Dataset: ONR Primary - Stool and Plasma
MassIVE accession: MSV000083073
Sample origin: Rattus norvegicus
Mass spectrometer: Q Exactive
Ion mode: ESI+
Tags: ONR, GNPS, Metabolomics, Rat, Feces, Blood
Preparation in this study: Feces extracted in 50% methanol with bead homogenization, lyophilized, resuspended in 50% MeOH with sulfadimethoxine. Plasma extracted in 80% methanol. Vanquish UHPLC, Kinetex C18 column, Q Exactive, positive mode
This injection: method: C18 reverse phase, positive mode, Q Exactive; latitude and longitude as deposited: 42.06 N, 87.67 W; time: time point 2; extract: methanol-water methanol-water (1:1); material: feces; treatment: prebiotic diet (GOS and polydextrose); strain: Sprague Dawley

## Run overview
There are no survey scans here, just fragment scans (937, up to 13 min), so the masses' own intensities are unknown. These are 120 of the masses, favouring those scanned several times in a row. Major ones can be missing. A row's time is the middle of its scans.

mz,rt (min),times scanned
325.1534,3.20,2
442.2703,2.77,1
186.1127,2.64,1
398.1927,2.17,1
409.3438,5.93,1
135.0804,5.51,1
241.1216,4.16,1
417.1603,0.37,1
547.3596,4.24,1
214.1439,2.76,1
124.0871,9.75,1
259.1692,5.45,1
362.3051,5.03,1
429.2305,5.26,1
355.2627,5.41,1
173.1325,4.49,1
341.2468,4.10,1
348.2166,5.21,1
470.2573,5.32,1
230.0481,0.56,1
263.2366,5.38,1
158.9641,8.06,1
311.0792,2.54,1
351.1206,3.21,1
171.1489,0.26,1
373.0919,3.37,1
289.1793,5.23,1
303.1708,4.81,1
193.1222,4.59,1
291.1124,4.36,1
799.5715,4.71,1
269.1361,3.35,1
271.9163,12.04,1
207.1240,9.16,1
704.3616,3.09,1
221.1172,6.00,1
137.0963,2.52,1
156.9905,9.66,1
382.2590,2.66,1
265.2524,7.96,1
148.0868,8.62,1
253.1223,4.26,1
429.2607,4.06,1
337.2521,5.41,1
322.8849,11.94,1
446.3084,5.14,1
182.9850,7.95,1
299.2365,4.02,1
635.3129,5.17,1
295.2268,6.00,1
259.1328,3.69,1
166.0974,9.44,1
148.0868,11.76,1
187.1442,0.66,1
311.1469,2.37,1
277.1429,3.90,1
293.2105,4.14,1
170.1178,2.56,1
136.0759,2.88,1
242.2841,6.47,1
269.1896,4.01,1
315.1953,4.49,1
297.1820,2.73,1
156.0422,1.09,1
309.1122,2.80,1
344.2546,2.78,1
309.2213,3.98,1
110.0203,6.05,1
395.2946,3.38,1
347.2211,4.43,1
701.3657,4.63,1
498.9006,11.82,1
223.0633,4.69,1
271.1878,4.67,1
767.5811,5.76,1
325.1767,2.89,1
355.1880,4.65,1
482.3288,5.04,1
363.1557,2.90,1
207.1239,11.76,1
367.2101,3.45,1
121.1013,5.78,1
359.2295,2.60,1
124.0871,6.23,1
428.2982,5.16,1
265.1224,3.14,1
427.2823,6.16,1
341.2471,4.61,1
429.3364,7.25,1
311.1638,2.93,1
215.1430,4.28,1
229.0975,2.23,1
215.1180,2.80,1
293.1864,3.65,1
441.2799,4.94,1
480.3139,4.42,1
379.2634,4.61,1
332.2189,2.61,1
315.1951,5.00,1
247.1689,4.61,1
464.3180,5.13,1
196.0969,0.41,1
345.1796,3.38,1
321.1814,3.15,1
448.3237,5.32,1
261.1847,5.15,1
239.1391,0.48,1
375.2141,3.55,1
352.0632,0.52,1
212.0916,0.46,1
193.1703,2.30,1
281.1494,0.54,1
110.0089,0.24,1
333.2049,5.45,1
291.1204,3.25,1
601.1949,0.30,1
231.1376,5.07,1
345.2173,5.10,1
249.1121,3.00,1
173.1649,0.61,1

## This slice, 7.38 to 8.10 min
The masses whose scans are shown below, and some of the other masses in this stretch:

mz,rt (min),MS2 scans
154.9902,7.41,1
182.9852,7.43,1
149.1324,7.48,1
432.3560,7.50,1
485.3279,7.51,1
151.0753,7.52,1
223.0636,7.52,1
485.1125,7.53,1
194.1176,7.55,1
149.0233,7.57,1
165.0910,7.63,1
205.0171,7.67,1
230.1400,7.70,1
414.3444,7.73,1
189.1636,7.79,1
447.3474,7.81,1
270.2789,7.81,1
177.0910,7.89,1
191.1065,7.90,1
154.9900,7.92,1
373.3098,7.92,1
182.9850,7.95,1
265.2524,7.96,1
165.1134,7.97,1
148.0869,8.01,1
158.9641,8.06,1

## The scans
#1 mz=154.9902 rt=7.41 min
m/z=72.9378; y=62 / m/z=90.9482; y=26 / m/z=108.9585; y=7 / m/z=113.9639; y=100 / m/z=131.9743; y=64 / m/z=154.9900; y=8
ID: Reads as inorganic or metal-containing ion. Estimated probability 0.80.

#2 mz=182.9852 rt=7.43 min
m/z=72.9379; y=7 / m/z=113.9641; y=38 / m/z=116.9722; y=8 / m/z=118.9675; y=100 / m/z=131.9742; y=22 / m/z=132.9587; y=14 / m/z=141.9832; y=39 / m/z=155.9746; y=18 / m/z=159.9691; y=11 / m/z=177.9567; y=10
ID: Reads as inorganic or metal-containing ion. Estimated probability 0.80.

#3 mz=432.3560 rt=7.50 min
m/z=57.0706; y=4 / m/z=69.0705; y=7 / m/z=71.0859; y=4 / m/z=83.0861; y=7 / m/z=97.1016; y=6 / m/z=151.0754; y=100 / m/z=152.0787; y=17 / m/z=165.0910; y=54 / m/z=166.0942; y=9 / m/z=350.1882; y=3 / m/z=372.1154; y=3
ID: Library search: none. No formula scored well. Small ions: 97.1016 C7H13+, 83.0861 C6H11+, 69.0705 C5H9+.

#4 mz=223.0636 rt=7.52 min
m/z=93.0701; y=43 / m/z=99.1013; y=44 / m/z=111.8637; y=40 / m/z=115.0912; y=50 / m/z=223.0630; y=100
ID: Reads as inorganic or metal-containing ion. This scan alone may not settle the call. Estimated probability 0.78.

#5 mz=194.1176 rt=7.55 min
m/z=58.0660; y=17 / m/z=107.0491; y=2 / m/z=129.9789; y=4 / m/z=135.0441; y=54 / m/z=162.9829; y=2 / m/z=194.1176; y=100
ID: Tentatively (4-carboxyphenyl)methyl-trimethylazanium, C[N+](C)(C)Cc1ccc(C(=O)O)cc1 (C11H16NO2, [M]+). Estimated probability 0.58.
Ranked candidates for C11H16NO2 [M]+: (4-carboxyphenyl)methyl-trimethylazanium, C[N+](C)(C)Cc1ccc(C(=O)O)cc1: 0.58; (3-carboxyphenyl)methyl-trimethylazanium, C[N+](C)(C)Cc1cccc(C(=O)O)c1: 0.06; none of these: 0.36
Peak assignments: 58.0660 C3H8N+; 107.0491 C7H7O+ (C4H9NO lost); 135.0441 C8H7O2+ (C3H9N lost); 194.1176 C11H16NO2+ precursor

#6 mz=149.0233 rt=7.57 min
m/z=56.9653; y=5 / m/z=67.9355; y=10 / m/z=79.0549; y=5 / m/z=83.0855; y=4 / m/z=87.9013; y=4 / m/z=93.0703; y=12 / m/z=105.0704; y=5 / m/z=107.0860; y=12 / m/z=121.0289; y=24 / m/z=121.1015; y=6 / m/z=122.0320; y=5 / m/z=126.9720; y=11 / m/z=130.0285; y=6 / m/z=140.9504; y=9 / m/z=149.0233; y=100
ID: Ion formula probably C8H5O3+.

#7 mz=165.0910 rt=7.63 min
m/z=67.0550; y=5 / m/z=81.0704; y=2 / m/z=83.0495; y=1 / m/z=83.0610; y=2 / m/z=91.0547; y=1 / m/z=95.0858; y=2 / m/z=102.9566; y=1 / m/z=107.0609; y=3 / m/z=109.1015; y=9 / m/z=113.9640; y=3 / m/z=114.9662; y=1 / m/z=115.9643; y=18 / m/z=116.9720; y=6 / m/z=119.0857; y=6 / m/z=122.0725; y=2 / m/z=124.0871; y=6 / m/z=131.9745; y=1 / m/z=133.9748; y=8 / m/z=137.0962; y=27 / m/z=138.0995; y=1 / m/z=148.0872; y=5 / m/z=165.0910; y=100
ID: Ion formula probably C10H13O2+. Estimated probability 0.52.
Peak assignments: 67.0550 C5H7+ (C5H6O2 lost); 81.0704 C6H9+ (C4H4O2 lost); 95.0858 C7H11+ (C3H2O2 lost); 109.1015 C8H13+ (C2O2 lost); 119.0857 C9H11+ (CH2O2 lost); 137.0962 C9H13O+ (CO lost); 165.0910 C10H13O2+ precursor

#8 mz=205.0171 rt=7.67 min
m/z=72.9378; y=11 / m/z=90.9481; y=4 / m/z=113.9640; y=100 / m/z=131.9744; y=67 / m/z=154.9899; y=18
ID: Reads as inorganic or metal-containing ion. Estimated probability 0.80.

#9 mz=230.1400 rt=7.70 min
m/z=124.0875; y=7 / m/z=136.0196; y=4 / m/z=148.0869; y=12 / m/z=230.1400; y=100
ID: Ion formula probably C12H16N5+. Estimated probability 0.81.
Peak assignments: 124.0875 C6H10N3+; 148.0869 C8H10N3+ (C4H6N2 lost); 230.1400 C12H16N5+ precursor

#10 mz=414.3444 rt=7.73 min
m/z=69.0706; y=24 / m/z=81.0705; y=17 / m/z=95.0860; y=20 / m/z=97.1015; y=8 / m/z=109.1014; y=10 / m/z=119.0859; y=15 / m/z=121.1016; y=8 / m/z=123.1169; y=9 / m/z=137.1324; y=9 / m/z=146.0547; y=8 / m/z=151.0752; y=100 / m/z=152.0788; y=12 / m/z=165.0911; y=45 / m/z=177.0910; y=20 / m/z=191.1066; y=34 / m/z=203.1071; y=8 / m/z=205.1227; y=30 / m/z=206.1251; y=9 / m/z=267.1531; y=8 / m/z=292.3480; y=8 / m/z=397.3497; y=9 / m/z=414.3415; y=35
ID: Tentatively CC(C)=CCCC(C)CCCC(C)=CCCC1(C)CCc2cc(O)c(C)c(C)c2O1 or a related isomer (C28H44O2, [M+H]+). Estimated probability 0.50. Likely class: Prenol lipids. The selected precursor is its M+1 isotope peak.

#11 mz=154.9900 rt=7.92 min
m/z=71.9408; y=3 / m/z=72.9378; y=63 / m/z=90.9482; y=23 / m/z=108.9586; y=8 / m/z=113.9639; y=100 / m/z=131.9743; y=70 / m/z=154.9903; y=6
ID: Reads as inorganic or metal-containing ion. Estimated probability 0.80.

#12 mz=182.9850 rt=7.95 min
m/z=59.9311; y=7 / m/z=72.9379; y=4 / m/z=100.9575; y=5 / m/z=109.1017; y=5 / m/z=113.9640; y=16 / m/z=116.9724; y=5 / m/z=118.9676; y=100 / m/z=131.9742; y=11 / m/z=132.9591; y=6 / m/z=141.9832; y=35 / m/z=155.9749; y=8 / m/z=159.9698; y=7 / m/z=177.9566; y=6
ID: Reads as inorganic or metal-containing ion. Estimated probability 0.80.

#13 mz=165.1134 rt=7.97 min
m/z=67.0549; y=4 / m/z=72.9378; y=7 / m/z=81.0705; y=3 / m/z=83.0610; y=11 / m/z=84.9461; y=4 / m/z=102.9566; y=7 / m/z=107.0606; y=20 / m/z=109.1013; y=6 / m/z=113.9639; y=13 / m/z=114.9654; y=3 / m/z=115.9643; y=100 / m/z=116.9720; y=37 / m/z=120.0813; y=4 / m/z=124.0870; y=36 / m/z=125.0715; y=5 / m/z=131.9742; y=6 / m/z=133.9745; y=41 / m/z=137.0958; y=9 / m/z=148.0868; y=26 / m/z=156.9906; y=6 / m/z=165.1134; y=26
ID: Ion formula probably C8H13N4+. Much of the strong signal is not assigned to this ion.

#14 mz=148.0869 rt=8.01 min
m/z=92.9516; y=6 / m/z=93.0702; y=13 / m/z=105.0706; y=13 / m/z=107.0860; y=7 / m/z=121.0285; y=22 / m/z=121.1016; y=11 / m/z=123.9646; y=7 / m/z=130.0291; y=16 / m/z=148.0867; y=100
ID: Ion formula probably C8H10N3+.

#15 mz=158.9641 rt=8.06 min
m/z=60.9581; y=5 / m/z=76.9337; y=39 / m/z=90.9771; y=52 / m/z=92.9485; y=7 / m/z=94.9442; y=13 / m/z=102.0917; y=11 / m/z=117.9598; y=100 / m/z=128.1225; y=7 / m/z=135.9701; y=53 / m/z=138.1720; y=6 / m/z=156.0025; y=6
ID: Reads as salt cluster ion. Estimated probability 0.80.

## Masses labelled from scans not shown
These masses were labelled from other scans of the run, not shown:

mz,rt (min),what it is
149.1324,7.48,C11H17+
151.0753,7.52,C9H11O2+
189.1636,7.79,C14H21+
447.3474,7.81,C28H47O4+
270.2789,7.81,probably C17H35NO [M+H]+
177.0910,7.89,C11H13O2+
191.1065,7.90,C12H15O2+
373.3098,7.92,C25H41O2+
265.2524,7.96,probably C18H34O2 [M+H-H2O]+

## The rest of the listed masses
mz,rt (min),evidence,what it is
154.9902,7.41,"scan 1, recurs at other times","probably an inorganic or metal-containing ion (perhaps background, or a peak's tail)"
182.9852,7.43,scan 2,probably an inorganic or metal-containing ion
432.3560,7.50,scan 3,unknown
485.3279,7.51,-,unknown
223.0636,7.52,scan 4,probably an inorganic or metal-containing ion
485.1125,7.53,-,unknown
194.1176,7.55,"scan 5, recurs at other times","tentatively (4-carboxyphenyl)methyl-trimethylazanium, C11H16NO2 [M]+, usually a lab contaminant (perhaps background, or a peak's tail)"
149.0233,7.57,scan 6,tentatively C8H5O3+
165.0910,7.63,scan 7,tentatively C10H13O2+
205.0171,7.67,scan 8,probably an inorganic or metal-containing ion
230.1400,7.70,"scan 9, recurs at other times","tentatively C12H16N5+ (perhaps background, or a peak's tail)"
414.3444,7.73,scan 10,perhaps an isotope peak of C28H45O2+
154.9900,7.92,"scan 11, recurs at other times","probably an inorganic or metal-containing ion (perhaps background, or a peak's tail)"
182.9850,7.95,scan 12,probably an inorganic or metal-containing ion
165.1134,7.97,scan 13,tentatively C8H13N4+ (the spectrum may be mixed)
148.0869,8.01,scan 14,tentatively C8H10N3+
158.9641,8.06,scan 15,probably a salt cluster ion